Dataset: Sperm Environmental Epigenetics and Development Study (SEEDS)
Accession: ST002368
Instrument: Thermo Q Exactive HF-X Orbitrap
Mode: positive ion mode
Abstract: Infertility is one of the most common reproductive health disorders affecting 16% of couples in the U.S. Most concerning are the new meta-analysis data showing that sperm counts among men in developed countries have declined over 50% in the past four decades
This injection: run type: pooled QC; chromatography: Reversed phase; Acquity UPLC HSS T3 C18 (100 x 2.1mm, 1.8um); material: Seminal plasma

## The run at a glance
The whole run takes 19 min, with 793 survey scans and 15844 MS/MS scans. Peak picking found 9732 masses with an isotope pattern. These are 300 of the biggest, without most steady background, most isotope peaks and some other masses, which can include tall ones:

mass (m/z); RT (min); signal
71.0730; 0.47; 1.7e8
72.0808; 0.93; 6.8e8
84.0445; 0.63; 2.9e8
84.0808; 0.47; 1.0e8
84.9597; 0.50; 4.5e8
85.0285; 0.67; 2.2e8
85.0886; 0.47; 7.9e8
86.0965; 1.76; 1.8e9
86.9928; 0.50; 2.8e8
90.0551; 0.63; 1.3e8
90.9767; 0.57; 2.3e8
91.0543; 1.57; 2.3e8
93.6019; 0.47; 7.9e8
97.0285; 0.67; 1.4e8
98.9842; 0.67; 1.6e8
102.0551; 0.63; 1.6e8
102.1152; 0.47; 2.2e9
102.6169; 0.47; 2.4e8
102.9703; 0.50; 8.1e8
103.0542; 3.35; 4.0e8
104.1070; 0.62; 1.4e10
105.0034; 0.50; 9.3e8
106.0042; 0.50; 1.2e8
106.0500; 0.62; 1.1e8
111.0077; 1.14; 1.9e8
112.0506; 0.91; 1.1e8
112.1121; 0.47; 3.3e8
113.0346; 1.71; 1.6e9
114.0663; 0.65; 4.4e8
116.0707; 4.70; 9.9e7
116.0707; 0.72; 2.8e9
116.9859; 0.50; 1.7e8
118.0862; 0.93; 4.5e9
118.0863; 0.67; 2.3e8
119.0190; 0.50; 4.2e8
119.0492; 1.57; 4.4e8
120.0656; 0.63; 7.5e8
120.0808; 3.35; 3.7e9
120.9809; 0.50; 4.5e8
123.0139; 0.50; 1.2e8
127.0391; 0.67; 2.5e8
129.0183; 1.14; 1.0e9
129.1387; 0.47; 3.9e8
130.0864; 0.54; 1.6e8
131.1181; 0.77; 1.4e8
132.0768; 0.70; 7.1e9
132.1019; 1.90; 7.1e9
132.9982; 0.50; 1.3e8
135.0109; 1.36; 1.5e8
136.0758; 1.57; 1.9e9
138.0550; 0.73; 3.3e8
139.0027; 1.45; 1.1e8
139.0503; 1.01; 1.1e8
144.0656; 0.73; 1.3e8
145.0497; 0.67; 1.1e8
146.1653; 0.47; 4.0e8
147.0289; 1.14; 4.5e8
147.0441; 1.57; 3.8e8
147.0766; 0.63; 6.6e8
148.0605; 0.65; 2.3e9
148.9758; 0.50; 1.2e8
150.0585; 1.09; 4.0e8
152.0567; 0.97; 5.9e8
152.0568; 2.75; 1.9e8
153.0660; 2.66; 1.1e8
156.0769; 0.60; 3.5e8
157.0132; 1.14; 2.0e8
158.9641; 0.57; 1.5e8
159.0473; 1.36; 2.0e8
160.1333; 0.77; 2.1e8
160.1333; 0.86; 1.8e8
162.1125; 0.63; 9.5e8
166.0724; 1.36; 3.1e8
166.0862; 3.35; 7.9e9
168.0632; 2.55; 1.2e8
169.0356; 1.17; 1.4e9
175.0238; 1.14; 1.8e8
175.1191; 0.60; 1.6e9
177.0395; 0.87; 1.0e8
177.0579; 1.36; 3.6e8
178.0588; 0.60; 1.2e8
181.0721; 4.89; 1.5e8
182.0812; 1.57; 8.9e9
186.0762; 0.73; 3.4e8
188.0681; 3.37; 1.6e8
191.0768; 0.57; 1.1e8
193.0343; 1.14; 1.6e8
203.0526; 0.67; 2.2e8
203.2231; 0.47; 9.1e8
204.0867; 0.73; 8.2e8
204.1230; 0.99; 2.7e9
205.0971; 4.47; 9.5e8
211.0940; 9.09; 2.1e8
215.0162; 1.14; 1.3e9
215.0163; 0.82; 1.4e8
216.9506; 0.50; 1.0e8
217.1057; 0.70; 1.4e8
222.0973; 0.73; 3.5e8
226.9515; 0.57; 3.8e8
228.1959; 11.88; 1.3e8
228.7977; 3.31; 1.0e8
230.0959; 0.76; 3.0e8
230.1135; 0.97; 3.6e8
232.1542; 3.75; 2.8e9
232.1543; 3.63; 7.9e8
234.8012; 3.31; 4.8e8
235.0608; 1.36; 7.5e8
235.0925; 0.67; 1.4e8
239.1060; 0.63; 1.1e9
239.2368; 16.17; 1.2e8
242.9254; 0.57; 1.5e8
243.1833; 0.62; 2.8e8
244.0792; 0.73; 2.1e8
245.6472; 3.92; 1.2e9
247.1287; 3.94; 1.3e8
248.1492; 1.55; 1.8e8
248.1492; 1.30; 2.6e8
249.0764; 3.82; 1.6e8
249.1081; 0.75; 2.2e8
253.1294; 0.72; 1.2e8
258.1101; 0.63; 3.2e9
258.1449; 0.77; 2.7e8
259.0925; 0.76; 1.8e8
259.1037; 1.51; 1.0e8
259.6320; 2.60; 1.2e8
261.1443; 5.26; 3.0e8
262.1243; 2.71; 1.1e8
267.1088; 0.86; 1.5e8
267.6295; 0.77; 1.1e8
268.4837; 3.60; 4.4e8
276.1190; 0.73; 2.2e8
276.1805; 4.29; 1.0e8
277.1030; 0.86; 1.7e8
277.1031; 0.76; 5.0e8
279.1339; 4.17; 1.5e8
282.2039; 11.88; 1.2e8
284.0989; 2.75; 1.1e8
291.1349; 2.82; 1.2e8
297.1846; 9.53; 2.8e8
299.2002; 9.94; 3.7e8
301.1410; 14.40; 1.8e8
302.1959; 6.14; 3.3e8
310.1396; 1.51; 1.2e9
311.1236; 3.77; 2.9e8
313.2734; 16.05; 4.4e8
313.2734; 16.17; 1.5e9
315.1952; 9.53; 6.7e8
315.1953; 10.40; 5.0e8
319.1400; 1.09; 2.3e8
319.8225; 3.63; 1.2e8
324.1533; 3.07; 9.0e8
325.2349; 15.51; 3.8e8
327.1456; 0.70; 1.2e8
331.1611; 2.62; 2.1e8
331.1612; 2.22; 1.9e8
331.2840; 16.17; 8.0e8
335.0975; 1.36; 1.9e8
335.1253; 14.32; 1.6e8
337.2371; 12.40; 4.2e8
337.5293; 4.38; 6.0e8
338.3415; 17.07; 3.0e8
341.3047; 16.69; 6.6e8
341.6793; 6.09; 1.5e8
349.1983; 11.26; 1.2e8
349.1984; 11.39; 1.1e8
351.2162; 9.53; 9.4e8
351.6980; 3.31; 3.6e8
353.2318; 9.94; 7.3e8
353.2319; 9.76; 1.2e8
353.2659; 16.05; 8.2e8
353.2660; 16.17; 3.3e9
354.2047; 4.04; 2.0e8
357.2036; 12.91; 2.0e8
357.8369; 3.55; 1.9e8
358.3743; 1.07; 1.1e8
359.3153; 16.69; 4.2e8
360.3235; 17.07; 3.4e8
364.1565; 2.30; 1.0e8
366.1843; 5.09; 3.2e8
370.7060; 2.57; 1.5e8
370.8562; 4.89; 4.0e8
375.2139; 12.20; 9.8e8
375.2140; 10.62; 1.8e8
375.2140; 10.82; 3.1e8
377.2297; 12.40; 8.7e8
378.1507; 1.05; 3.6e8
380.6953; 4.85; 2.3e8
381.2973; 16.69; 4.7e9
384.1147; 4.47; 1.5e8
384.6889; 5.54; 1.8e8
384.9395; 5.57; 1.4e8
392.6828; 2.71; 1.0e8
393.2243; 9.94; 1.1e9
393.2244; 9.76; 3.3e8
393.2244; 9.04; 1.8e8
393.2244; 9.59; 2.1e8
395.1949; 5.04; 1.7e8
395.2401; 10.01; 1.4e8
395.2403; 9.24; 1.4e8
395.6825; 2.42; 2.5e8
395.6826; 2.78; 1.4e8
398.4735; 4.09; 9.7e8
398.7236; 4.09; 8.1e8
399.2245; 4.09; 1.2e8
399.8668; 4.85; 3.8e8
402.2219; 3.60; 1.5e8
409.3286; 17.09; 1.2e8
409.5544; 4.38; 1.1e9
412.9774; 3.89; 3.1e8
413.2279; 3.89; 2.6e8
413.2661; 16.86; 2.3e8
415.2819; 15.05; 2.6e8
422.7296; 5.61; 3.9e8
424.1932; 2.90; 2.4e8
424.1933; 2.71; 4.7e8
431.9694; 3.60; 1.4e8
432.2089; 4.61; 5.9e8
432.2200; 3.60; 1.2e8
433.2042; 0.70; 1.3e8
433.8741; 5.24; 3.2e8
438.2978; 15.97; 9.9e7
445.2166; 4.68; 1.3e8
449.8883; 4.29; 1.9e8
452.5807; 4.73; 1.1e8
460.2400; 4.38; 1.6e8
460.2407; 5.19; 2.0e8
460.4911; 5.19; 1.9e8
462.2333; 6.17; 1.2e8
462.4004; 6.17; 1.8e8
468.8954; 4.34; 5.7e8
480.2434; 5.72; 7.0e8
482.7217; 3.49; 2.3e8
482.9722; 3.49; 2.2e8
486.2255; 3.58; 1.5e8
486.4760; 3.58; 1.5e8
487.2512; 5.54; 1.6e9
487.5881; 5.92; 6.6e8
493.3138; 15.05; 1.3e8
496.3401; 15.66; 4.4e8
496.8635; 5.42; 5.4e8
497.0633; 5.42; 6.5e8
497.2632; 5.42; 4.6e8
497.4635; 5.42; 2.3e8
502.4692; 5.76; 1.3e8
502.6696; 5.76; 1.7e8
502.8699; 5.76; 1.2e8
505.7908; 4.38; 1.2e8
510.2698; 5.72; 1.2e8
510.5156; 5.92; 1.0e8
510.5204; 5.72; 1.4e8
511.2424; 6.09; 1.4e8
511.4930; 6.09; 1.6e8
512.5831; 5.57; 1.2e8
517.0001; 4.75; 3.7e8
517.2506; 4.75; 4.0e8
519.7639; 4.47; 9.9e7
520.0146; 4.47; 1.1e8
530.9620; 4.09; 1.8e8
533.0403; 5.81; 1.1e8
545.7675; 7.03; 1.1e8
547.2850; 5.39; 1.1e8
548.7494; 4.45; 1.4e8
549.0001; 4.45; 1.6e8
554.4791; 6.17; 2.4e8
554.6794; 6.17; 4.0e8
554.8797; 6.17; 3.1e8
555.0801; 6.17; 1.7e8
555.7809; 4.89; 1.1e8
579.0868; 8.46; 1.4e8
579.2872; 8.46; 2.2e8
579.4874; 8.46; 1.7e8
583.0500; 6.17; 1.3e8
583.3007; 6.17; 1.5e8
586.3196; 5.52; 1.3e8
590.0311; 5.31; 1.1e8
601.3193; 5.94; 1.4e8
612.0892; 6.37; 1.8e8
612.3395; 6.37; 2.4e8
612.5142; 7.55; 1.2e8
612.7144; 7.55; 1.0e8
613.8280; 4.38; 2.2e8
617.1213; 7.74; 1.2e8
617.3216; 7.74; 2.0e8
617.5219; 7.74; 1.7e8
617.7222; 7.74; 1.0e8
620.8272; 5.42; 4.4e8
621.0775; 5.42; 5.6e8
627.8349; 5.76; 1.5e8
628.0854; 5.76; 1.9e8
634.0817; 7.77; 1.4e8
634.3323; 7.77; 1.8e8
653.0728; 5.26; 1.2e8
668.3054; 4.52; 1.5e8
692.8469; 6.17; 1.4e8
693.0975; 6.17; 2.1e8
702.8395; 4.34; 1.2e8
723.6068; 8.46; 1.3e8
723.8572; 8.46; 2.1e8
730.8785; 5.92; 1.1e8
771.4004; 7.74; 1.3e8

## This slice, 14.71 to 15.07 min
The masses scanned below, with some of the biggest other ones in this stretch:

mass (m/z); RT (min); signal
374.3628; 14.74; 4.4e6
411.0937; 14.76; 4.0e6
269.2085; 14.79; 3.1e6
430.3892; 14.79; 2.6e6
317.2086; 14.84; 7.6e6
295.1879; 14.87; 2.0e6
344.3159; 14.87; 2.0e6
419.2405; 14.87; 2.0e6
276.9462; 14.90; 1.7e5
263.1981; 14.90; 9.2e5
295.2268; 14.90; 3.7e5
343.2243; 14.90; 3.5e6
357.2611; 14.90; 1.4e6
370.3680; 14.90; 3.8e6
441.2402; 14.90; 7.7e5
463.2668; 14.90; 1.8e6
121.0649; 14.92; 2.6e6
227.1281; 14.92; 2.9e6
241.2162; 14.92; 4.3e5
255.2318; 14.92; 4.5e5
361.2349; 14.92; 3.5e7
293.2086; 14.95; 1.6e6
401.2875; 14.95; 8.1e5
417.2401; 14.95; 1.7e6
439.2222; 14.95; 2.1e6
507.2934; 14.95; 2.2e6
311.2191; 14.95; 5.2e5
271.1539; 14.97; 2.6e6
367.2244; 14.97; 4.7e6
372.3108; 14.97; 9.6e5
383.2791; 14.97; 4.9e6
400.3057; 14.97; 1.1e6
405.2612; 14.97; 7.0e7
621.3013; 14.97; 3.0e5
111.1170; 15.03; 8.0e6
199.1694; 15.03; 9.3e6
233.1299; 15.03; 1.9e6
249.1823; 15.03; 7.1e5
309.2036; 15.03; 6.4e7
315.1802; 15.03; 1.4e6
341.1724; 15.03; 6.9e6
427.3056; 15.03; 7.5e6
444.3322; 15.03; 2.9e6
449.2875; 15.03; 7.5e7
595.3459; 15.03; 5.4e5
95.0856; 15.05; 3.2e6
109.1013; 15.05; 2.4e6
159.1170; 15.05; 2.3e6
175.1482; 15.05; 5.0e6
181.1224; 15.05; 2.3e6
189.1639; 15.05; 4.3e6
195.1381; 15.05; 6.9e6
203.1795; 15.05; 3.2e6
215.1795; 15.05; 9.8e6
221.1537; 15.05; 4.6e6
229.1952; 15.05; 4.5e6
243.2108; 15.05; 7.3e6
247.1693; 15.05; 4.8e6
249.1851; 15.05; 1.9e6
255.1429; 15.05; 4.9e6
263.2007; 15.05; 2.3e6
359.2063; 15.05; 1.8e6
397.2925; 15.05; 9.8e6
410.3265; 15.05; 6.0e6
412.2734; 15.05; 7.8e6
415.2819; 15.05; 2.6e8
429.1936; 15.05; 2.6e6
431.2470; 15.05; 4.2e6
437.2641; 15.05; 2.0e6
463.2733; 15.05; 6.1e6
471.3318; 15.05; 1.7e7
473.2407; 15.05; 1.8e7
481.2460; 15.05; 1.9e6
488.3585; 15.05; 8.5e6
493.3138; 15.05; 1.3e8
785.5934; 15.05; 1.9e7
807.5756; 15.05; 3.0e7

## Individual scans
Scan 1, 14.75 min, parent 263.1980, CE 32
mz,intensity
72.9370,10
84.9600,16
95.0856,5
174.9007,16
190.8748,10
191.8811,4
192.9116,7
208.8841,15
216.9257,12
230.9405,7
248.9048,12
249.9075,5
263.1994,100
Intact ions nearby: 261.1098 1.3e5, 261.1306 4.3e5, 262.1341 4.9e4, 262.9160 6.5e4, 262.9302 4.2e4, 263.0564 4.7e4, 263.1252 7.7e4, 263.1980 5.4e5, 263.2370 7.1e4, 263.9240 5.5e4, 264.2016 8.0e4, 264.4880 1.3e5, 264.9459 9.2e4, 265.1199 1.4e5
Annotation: Tentative composition C15H28NaO2+. Possibly formed in the source.

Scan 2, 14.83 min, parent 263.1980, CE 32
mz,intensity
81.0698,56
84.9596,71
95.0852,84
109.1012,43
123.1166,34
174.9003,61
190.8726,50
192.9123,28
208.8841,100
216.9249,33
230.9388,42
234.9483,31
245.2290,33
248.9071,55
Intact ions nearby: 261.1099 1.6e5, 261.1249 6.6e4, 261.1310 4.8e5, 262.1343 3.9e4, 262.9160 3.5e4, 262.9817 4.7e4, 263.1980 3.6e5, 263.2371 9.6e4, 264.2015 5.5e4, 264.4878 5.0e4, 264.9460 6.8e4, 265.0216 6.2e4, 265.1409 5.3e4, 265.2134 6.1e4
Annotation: Reads as inorganic or metal-containing ion. A better scan would help confirm this. Confidence 0.78.

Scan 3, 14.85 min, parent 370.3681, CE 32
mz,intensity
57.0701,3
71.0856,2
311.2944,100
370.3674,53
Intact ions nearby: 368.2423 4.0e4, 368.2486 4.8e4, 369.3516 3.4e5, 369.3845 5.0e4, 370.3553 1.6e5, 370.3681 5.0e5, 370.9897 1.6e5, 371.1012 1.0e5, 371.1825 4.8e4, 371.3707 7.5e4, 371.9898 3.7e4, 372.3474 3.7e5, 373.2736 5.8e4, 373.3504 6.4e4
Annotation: [M]+ of C23H48NO2; probably Choline stearate, CCCCCCCCCCCCCCCCCC(=O)OCC[N+](C)(C)C or a near isomer. Confidence 0.79.
Annotated peaks: 311.2944: C20H39O2+; 370.3674: C23H48NO2+ (precursor)

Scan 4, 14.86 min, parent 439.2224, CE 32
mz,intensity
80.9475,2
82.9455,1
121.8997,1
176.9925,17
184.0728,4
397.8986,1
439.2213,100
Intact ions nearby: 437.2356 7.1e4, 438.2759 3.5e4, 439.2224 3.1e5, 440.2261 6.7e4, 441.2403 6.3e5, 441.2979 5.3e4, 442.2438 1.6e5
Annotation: Tentative composition C21H37NaO6P+. A better scan would help confirm this. Confidence 0.79.
Annotated peaks: 176.9925: C3H7NaO5P+; 439.2213: C21H37NaO6P+ (precursor)

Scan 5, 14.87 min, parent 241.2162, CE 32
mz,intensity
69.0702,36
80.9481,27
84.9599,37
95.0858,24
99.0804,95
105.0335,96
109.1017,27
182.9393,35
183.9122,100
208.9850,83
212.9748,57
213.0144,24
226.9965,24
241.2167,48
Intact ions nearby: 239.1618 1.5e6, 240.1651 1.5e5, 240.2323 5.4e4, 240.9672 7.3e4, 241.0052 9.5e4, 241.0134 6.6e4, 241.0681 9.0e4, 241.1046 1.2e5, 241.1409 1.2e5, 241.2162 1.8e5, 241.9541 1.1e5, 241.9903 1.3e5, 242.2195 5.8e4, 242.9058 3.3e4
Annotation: Ion C15H29O2+, likely [M+H]+ of C15H28O2; structure open. The spectrum may be mixed.

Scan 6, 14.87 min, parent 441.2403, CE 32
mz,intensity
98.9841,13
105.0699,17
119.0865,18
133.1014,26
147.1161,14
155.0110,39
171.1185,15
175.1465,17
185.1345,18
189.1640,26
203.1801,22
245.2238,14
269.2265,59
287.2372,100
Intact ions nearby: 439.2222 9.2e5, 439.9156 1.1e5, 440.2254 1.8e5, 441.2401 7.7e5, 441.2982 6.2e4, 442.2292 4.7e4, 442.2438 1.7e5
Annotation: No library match. No formula scored well. Fragments with one fitting formula: 133.1014 C10H13+, 105.0699 C8H9+.

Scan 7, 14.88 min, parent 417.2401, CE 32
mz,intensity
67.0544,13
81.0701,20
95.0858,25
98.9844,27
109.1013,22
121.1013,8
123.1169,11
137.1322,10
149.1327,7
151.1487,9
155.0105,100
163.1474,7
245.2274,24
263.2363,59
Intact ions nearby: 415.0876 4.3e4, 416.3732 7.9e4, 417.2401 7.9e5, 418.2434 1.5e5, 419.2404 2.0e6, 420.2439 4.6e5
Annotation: Tentative composition C21H38O6P+. Confidence 0.64.
Possible structures for C21H37O6P [M+H]+ (probability): 0.43 CPA(18:2(9Z,12Z)/0:0), CCCCCC=CCC=CCCCCCCCC(=O)OCC1COP(=O)(O)O1; 0.57 none of these
Annotated peaks: 67.0544: C5H7+; 81.0701: C6H9+; 95.0858: C7H11+; 98.9844: H4O4P+; 109.1013: C8H13+; 121.1013: C9H13+; 123.1169: C9H15+; 137.1322: C10H17+; 149.1327: C11H17+; 151.1487: C11H19+; 155.0105: C3H8O5P+; 163.1474: C12H19+; 245.2274: C18H29+; 263.2363: C18H31O+

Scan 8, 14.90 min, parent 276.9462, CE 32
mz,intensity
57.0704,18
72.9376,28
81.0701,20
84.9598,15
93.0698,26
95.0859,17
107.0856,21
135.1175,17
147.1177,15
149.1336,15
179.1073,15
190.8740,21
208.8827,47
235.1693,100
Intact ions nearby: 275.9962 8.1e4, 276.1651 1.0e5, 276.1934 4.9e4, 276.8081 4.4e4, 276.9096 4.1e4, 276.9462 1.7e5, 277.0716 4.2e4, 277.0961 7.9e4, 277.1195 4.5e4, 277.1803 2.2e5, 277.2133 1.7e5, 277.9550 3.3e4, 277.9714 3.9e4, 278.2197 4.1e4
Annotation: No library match. No formula scored well. Neutral losses: C5H8 to 208.8827. Fragments with one fitting formula: 57.0704 C4H9+. The spectrum may be mixed.

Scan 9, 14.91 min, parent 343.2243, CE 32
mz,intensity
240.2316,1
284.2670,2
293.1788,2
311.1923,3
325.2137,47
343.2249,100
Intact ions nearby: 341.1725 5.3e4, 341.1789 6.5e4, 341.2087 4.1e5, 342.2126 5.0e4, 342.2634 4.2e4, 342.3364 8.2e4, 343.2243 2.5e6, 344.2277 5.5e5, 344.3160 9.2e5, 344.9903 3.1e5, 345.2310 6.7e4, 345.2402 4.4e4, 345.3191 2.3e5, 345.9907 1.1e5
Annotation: Tentative composition C20H32NaO3+. Confidence 0.65.
Possible structures for C20H32O3 [M+Na]+ (probability): 0.04 Isonerylgeraniol-18-oic acid, CC(C)=CCCC(=CCCC(C)=CCCC(C)=CCO)C(=O)O; 0.04 CC(C)=CCCC(=CCCC(C=O)=CCCC(C)=CCO)CO; 0.03 omega-hydroxygeranylgeranic acid, CC(=CCCC(C)=CCCC(C)=CCCC(C)=CC(=O)O)CO; 0.89 none of these
Annotated peaks: 325.2137: C20H30NaO2+; 343.2249: C20H32NaO3+ (precursor)

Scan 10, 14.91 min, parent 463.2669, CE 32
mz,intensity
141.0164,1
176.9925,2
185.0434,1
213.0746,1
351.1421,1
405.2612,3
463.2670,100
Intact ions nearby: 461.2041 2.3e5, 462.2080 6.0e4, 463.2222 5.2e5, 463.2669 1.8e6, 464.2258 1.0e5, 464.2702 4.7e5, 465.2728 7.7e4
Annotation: Tentative composition C24H40NaO7+. Confidence 0.53.
Annotated peaks: 141.0164: C4H6NaO4+; 351.1421: C16H24NaO7+; 405.2612: C22H38NaO5+; 463.2670: C24H40NaO7+ (precursor)

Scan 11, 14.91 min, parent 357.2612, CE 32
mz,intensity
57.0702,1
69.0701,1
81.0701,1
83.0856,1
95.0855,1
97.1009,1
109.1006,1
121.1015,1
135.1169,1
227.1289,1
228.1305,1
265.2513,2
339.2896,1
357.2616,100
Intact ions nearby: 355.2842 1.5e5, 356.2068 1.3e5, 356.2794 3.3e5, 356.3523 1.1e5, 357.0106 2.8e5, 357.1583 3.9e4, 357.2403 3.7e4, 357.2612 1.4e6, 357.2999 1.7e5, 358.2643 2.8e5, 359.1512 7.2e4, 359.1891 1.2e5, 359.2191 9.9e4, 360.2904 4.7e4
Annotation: [M+Na]+ of C18H38O5; a weak lead is 2-[2-[2-(2-decoxyethoxy)ethoxy]ethoxy]ethanol, CCCCCCCCCCOCCOCCOCCOCCO or something close to it. This ion alone may not settle the call. Confidence 0.64.
Annotated peaks: 57.0702: C4H9+; 69.0701: C5H9+; 81.0701: C6H9+; 83.0856: C6H11+; 95.0855: C7H11+; 97.1009: C7H13+; 109.1006: C8H13+; 121.1015: C9H13+; 135.1169: C10H15+; 265.2513: C16H34NaO+; 357.2616: C18H38NaO5+ (precursor)

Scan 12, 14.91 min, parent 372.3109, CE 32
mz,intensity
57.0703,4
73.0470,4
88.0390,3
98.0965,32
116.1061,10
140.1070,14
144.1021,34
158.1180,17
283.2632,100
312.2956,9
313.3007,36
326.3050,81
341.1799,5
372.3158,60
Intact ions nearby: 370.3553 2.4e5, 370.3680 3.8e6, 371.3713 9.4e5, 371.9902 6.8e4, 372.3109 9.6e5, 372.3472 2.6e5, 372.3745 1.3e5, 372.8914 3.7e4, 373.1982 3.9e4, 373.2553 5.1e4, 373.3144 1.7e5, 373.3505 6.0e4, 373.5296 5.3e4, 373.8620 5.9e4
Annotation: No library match. No formula scored well. Neutral losses: CH2O2 to 326.3050. Fragments with one fitting formula: 158.1180 C8H16NO2+, 144.1021 C7H14NO2+, 140.1070 C8H14NO+, 98.0965 C6H12N+.

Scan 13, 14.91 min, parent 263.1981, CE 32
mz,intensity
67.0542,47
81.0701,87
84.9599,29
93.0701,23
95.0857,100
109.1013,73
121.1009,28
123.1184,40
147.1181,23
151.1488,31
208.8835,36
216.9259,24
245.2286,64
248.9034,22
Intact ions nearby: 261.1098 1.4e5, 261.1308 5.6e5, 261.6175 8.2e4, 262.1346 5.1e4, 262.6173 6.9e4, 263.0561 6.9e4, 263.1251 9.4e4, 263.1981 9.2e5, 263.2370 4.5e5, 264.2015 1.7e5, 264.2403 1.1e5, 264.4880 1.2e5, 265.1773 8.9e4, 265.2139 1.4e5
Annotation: Comes out with scan 5, and together they fit one molecule, C15H28O2, as [M+H]+ there and [M+Na]+ here. Going by this scan only: Reads as inorganic or metal-containing ion. A better scan would help confirm this. Confidence 0.78.

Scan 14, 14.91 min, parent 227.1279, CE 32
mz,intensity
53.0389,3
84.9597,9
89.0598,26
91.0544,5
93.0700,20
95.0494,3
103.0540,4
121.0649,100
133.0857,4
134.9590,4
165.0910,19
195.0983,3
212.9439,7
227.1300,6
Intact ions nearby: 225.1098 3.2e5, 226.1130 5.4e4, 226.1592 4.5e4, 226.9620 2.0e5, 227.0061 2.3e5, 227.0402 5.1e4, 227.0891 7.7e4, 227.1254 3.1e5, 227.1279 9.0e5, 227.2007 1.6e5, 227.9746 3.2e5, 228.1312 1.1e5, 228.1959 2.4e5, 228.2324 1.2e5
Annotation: Likely 2-[2-(2-phenoxyethoxy)ethoxy]ethanol, OCCOCCOCCOc1ccccc1 (C12H18O4, [M+H]+). Confidence 0.73. The spectrum may be mixed.
Possible structures for C12H18O4 [M+H]+ (probability): 0.73 2-[2-(2-phenoxyethoxy)ethoxy]ethanol, OCCOCCOCCOc1ccccc1; 0.27 none of these
Annotated peaks: 89.0598: C4H9O2+ (*CCOCCO); 91.0544: C7H7+; 93.0700: C7H9+; 103.0540: C8H7+; 121.0649: C8H9O+ (*CCOc1ccccc1); 133.0857: C6H13O3+ (*CCOCCOCCO); 165.0910: C10H13O2+ (*CCOCCOc1ccccc1); 227.1300: C12H19O4+ (precursor)

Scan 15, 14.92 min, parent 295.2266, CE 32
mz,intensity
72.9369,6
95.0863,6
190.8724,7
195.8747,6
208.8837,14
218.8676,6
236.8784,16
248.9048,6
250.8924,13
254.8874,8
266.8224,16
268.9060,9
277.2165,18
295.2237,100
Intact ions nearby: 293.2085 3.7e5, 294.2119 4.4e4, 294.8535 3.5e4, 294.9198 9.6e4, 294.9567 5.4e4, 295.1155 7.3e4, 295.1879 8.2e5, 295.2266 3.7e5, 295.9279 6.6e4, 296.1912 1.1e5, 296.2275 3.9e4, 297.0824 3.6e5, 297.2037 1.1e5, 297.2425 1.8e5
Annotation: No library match. No formula scored well. Neutral losses: H2O to 277.2165. The spectrum may be mixed.

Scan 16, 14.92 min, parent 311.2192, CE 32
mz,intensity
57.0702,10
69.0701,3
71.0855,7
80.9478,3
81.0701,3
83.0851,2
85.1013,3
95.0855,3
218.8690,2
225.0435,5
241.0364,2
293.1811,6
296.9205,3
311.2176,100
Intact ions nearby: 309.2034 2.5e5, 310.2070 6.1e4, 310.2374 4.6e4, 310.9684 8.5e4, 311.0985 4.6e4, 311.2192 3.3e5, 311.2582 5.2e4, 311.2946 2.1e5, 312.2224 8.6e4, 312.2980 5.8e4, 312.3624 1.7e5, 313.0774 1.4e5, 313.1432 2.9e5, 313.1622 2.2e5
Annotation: Reads as siloxane background ion. A better scan would help confirm this. Confidence 0.93. The spectrum may be mixed.

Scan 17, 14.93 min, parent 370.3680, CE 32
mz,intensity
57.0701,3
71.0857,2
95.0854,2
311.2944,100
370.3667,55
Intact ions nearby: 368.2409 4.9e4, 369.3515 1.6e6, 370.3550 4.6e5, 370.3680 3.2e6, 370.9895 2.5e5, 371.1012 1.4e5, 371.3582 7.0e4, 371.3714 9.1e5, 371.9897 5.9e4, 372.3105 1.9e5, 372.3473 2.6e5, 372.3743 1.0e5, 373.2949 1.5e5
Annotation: [M]+ of C23H48NO2; probably Choline stearate, CCCCCCCCCCCCCCCCCC(=O)OCC[N+](C)(C)C or a near isomer. Confidence 0.79. Likely class: Organonitrogen compounds.
Annotated peaks: 311.2944: C20H39O2+; 370.3667: C23H48NO2+ (precursor)

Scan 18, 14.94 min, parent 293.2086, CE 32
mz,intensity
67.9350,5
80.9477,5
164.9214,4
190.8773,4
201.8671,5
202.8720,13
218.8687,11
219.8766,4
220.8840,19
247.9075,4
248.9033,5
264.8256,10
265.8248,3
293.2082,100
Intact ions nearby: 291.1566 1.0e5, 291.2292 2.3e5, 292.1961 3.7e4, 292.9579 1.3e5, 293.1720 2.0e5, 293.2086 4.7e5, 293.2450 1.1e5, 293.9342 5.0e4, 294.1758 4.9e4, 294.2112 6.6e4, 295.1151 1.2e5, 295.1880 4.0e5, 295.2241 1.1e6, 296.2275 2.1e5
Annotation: Reads as inorganic or metal-containing ion. Confidence 0.80. The spectrum may be mixed.

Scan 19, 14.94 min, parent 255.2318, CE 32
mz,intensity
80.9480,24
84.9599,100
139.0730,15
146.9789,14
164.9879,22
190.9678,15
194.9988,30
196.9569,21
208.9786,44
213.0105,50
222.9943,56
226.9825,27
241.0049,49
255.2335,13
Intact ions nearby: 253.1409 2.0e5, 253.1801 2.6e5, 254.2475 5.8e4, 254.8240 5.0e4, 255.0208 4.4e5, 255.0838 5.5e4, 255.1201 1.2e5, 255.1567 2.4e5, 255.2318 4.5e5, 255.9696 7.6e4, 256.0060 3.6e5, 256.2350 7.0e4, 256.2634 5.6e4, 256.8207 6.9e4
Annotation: The ion is C16H31O2+. Possibly formed in the source. Some main peaks are unassigned, so the spectrum may be mixed. The spectrum may be mixed.

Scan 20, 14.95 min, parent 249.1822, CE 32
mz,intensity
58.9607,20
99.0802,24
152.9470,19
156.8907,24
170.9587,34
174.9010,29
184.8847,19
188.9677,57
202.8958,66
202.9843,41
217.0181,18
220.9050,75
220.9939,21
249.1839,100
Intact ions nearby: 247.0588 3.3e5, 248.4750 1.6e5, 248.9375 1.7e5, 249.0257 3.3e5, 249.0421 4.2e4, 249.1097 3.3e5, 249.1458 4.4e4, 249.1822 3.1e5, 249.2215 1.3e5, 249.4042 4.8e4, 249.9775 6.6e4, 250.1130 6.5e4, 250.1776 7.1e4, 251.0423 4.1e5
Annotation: Tentative composition C14H26NaO2+. This ion alone may not settle the call. Some main peaks are unassigned, so the spectrum may be mixed. The spectrum may be mixed.

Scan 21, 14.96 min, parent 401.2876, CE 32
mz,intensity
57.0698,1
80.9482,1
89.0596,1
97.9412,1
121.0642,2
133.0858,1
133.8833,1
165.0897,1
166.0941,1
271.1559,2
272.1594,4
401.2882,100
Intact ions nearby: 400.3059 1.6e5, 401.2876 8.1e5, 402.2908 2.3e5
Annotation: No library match. No formula scored well. Fragments with one fitting formula: 133.0858 C6H13O3+, 89.0596 C4H9O2+, 57.0698 C4H9+. Possible markers: 133.0858 (polyethylene glycol unit), 89.0596 (polyethylene glycol unit).

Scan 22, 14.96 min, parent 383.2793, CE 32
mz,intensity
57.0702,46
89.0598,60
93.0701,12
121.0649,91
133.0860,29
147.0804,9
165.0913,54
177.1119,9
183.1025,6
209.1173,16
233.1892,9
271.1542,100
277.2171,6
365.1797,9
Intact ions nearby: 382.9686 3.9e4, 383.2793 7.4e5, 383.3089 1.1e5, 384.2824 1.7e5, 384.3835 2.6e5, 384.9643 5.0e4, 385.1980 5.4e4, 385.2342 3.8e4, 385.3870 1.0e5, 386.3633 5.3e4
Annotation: Likely Triton X-45(n=4), CC(C)(C)CC(C)(C)c1ccc(OCCOCCOCCOCCO)cc1 (C22H38O5, [M+H]+). Confidence 0.77.
Possible structures for C22H38O5 [M+H]+ (probability): 0.77 Triton X-45(n=4), CC(C)(C)CC(C)(C)c1ccc(OCCOCCOCCOCCO)cc1; 0.23 none of these
Annotated peaks: 57.0702: C4H9+ (*C(C)(C)C); 93.0701: C7H9+; 121.0649: C8H9O+; 147.0804: C10H11O+; 165.0913: C10H13O2+; 183.1025: C10H15O3+; 209.1173: C12H17O3+; 233.1892: C16H25O+ (*CCOc1ccc(C(C)(C)CC(C)(C)C)cc1); 271.1542: C14H23O5+ (*c1ccc(OCCOCCOCCOCCO)cc1); 277.2171: C18H29O2+ (*CCOCCOc1ccc(C(C)(C)CC(C)(C)C)cc1)

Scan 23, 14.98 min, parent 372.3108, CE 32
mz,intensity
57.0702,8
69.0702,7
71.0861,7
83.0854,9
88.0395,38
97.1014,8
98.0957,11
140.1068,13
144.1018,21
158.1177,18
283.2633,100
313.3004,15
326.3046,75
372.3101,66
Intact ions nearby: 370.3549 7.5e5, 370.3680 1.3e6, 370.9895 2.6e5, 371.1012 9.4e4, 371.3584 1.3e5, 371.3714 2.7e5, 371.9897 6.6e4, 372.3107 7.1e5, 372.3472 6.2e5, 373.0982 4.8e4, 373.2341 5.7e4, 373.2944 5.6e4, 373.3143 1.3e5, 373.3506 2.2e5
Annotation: The ion is C21H42NO4+. Confidence 1.00.
Annotated peaks: 57.0702: C4H9+; 69.0702: C5H9+; 71.0861: C5H11+; 83.0854: C6H11+; 88.0395: C3H6NO2+; 97.1014: C7H13+; 98.0957: C6H12N+; 140.1068: C8H14NO+; 144.1018: C7H14NO2+; 158.1177: C8H16NO2+; 283.2633: C18H35O2+; 326.3046: C20H40NO2+; 372.3101: C21H42NO4+ (precursor)

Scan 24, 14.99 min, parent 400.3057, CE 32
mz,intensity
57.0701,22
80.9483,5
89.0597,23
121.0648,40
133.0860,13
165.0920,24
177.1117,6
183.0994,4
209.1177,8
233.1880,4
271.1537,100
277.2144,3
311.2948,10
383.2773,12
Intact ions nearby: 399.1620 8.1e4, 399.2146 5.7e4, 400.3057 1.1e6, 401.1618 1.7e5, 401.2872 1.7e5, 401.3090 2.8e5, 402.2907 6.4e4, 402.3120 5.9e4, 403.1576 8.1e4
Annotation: Comes out with scan 22, and together they fit one molecule, C22H38O5, as [M+H]+ there and [M+NH4]+ here. Likely Triton X-45(n=4), CC(C)(C)CC(C)(C)c1ccc(OCCOCCOCCOCCO)cc1 (C22H38O5, [M+NH4]+). Confidence 0.79.
Possible structures for C22H38O5 [M+NH4]+ (probability): 0.79 Triton X-45(n=4), CC(C)(C)CC(C)(C)c1ccc(OCCOCCOCCOCCO)cc1; 0.21 none of these
Annotated peaks: 57.0701: C4H9+ (*C(C)(C)C); 121.0648: C8H9O+; 165.0920: C10H13O2+; 209.1177: C12H17O3+; 271.1537: C14H23O5+ (*c1ccc(OCCOCCOCCOCCO)cc1); 311.2948: C20H39O2+

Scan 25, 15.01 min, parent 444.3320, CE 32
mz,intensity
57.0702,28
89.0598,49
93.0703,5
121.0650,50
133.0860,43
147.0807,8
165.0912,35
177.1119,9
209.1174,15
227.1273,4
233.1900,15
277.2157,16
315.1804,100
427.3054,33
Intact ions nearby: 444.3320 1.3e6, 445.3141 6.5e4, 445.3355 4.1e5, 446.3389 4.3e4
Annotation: Likely CC(C)(C)CC(C)(C)c1ccc(OCCOCCOCCOCCOCCO)cc1 (C24H42O6, [M+NH4]+). Confidence 0.77.
Possible structures for C24H42O6 [M+NH4]+ (probability): 0.77 CC(C)(C)CC(C)(C)c1ccc(OCCOCCOCCOCCOCCO)cc1; 0.23 none of these
Annotated peaks: 57.0702: C4H9+ (*C(C)(C)C); 93.0703: C7H9+; 121.0650: C8H9O+; 147.0807: C10H11O+; 165.0912: C10H13O2+; 209.1174: C12H17O3+; 227.1273: C12H19O4+; 233.1900: C16H25O+ (*CCOc1ccc(C(C)(C)CC(C)(C)C)cc1); 315.1804: C16H27O6+ (*c1ccc(OCCOCCOCCOCCOCCO)cc1); 427.3054: C24H43O6+

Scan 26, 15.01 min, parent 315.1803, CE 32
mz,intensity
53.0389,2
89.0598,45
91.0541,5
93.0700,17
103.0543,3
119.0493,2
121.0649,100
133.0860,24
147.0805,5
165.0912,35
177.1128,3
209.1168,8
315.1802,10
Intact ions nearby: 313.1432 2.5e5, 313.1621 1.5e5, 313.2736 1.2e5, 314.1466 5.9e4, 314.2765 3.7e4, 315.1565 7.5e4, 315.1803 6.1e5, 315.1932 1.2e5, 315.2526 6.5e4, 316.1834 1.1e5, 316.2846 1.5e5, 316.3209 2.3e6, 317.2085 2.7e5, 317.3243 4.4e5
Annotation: Comes out with scan 25, whose fragments include this mass, so it may be a piece broken off in the ion source. Without that clue: The ion is C16H27O6+. Possibly formed in the source. Confidence 1.00.
Annotated peaks: 89.0598: C4H9O2+; 91.0541: C7H7+; 93.0700: C7H9+; 121.0649: C8H9O+; 133.0860: C6H13O3+; 147.0805: C10H11O+; 165.0912: C10H13O2+; 209.1168: C12H17O3+; 315.1802: C16H27O6+ (precursor)

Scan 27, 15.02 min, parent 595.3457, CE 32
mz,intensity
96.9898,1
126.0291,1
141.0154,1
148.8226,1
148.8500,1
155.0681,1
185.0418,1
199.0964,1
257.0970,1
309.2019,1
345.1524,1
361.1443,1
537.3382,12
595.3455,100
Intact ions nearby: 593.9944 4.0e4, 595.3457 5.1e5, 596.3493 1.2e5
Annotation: Tentative composition C30H52NaO10+. Confidence 0.53.
Possible structures for C30H52O10 [M+Na]+ (probability): 0.11 CCCCCCCCc1ccc(OCCOCCOCCOCCOCCOCCOCCOCC(=O)O)cc1; 0.03 CC(C)(C)CC(C)(C)c1ccc(OCCOCCOCCOCCOCCOCCOCCOCC(=O)O)cc1 (in silico); 0.86 none of these
Annotated peaks: 96.9898: C2H2NaO3+; 141.0154: C4H6NaO4+; 155.0681: C6H12NaO3+; 185.0418: C6H10NaO5+; 199.0964: C10H15O4+; 257.0970: C19H13O+; 345.1524: C14H26NaO8+; 537.3382: C28H50NaO8+; 595.3455: C30H52NaO10+ (precursor)

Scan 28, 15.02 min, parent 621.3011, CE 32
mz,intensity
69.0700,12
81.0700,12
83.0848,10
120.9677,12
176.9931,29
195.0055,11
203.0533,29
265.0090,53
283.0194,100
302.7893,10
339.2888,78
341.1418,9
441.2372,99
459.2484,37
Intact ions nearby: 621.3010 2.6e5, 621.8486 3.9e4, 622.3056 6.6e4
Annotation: Ion C27H51NaO12P+, likely [M+Na]+ of C27H51O12P; structure open. Confidence 0.99.
Annotated peaks: 69.0700: C5H9+; 81.0700: C6H9+; 83.0848: C6H11+; 120.9677: C2H2O4P+; 176.9931: C3H7NaO5P+; 203.0533: C6H12NaO6+; 265.0090: C6H11NaO8P+; 283.0194: C6H13NaO9P+; 339.2888: C21H39O3+; 441.2372: C21H39NaO6P+; 459.2484: C21H41NaO7P+

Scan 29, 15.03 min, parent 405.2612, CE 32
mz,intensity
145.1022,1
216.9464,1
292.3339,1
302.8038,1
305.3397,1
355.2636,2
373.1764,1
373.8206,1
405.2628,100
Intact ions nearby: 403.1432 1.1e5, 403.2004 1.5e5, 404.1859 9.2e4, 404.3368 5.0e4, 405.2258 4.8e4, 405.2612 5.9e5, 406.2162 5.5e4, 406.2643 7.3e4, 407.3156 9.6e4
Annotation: Appears at about the same time as scan 22, and the two masses fit one molecule, C22H38O5, as [M+H]+ there and [M+Na]+ here. That would make the ion C22H38NaO5+.

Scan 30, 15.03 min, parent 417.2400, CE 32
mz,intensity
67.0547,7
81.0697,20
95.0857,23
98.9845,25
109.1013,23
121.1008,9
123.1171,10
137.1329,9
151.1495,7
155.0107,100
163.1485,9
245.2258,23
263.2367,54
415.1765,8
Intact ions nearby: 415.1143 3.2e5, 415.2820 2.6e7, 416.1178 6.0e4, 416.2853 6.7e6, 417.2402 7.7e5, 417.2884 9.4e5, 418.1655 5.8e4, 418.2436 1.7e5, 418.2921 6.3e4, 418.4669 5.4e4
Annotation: Tentative composition C21H38O6P+. Confidence 0.64. The spectrum may be mixed.
Possible structures for C21H37O6P [M+H]+ (probability): 0.43 CPA(18:2(9Z,12Z)/0:0), CCCCCC=CCC=CCCCCCCCC(=O)OCC1COP(=O)(O)O1; 0.57 none of these
Annotated peaks: 67.0547: C5H7+; 81.0697: C6H9+; 95.0857: C7H11+; 98.9845: H4O4P+; 109.1013: C8H13+; 121.1008: C9H13+; 123.1171: C9H15+; 137.1329: C10H17+; 155.0107: C3H8O5P+; 163.1485: C12H19+; 245.2258: C18H29+; 263.2367: C18H31O+

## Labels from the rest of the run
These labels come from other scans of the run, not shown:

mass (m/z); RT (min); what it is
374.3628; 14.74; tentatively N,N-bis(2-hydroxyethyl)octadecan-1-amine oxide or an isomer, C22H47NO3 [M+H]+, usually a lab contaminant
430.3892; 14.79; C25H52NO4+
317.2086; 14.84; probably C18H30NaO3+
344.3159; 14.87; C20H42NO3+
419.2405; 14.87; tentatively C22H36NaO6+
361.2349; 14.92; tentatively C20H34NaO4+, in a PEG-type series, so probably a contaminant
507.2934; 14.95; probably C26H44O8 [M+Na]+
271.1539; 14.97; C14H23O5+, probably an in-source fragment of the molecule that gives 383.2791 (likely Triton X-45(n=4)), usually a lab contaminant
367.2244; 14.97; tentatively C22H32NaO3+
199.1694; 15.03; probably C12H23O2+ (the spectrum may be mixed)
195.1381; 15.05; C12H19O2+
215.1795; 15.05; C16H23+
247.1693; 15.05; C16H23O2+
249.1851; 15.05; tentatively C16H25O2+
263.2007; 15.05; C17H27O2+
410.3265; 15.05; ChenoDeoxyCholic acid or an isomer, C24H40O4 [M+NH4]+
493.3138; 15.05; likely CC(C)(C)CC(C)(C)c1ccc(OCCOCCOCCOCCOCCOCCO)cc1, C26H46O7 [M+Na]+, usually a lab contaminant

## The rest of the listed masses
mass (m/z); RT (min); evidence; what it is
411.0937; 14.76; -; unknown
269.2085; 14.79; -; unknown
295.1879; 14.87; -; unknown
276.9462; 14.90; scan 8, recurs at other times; unknown (perhaps background, or a peak's tail)
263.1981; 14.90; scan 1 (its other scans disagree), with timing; probably [M+Na]+ of the molecule that gives 241.2162 (C15H28O2)
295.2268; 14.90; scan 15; unknown
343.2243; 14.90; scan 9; tentatively C20H32NaO3+
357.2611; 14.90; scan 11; tentatively 2-[2-[2-(2-decoxyethoxy)ethoxy]ethoxy]ethanol or an isomer, C18H38O5 [M+Na]+, usually a lab contaminant
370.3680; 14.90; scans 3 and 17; likely Choline stearate or an isomer, C23H48NO2 [M]+
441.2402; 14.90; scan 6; unknown
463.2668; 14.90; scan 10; tentatively C24H40NaO7+
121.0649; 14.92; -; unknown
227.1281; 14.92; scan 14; likely 2-[2-(2-phenoxyethoxy)ethoxy]ethanol, C12H18O4 [M+H]+ (the spectrum may be mixed), usually a lab contaminant
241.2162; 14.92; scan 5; probably C15H28O2 [M+H]+ (the spectrum may be mixed)
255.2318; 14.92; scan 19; probably C16H31O2+ (the spectrum may be mixed)
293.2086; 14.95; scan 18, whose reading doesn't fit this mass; unknown
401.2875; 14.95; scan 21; unknown
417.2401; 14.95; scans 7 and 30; tentatively C21H38O6P+
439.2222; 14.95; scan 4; tentatively C21H37NaO6P+
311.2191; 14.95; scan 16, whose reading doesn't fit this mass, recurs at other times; unknown (perhaps background, or a peak's tail)
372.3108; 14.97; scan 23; C21H42NO4+
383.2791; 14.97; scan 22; likely Triton X-45(n=4), C22H38O5 [M+H]+, usually a lab contaminant
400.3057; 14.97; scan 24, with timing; probably [M+NH4]+ of the molecule that gives 383.2791 (likely Triton X-45(n=4)), usually a lab contaminant
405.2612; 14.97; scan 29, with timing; probably [M+Na]+ of the molecule that gives 383.2791 (likely Triton X-45(n=4)), usually a lab contaminant
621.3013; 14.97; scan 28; probably C27H51O12P [M+Na]+
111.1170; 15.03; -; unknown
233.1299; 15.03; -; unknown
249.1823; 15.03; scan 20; tentatively C14H26NaO2+ (the spectrum may be mixed)
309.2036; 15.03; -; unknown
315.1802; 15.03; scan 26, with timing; C16H27O6+, probably an in-source fragment of the molecule that gives 444.3322 (likely CC(C)(C)CC(C)(C)c1ccc(OCCOCCOCCOCCOCCO)cc1), usually a lab contaminant
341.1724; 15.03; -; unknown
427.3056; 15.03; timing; probably [M+H]+ of the molecule that gives 444.3322 (likely CC(C)(C)CC(C)(C)c1ccc(OCCOCCOCCOCCOCCO)cc1), usually a lab contaminant
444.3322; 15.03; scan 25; likely CC(C)(C)CC(C)(C)c1ccc(OCCOCCOCCOCCOCCO)cc1, C24H42O6 [M+NH4]+, usually a lab contaminant
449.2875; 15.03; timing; probably [M+Na]+ of the molecule that gives 444.3322 (likely CC(C)(C)CC(C)(C)c1ccc(OCCOCCOCCOCCOCCO)cc1), usually a lab contaminant
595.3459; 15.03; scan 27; tentatively C30H52NaO10+
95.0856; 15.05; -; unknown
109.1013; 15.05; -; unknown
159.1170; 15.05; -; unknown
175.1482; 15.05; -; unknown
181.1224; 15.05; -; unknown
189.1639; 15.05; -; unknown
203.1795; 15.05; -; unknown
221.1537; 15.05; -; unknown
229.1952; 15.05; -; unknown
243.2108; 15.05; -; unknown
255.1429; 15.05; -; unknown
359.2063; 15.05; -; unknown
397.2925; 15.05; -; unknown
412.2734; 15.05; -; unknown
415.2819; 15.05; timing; probably [M+Na]+ of the molecule that gives 410.3265 (ChenoDeoxyCholic acid or an isomer)
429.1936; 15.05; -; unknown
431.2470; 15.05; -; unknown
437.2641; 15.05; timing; probably [M+2Na-H]+ of the molecule that gives 410.3265 (ChenoDeoxyCholic acid or an isomer)
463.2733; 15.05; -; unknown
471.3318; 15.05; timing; probably [M+H]+ of the molecule that gives 493.3138 (C26H46O7), usually a lab contaminant
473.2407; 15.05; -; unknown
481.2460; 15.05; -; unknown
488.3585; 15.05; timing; probably [M+NH4]+ of the molecule that gives 493.3138 (C26H46O7), usually a lab contaminant
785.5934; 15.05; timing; probably [2M+H]+ of the molecule that gives 410.3265 (ChenoDeoxyCholic acid or an isomer)
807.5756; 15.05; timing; probably [2M+Na]+ of the molecule that gives 410.3265 (ChenoDeoxyCholic acid or an isomer)

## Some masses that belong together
- At 14.92 min, 2 masses probably come from one molecule, C15H28O2: 241.2162 [M+H]+ and 263.1981 [M+Na]+.
- At 14.97 min, 4 masses probably come from one molecule, likely Triton X-45(n=4) (C22H38O5), usually a lab contaminant: 383.2791 [M+H]+, 405.2612 [M+Na]+, 400.3057 [M+NH4]+ and 271.1539 fragment.
- At 15.03 min, 4 masses probably come from one molecule, likely CC(C)(C)CC(C)(C)c1ccc(OCCOCCOCCOCCOCCO)cc1 (C24H42O6), usually a lab contaminant: 444.3322 [M+NH4]+, 427.3056 [M+H]+, 449.2875 [M+Na]+ and 315.1802 fragment.
- At 15.05 min, 3 masses probably come from one molecule, likely CC(C)(C)CC(C)(C)c1ccc(OCCOCCOCCOCCOCCOCCO)cc1 (C26H46O7), usually a lab contaminant: 493.3138 [M+Na]+, 471.3318 [M+H]+ and 488.3585 [M+NH4]+.
- At 15.05 min, 5 masses probably come from one molecule, ChenoDeoxyCholic acid or an isomer (C24H40O4): 410.3265 [M+NH4]+, 415.2819 [M+Na]+, 437.2641 [M+2Na-H]+, 785.5934 [2M+H]+ and 807.5756 [2M+Na]+.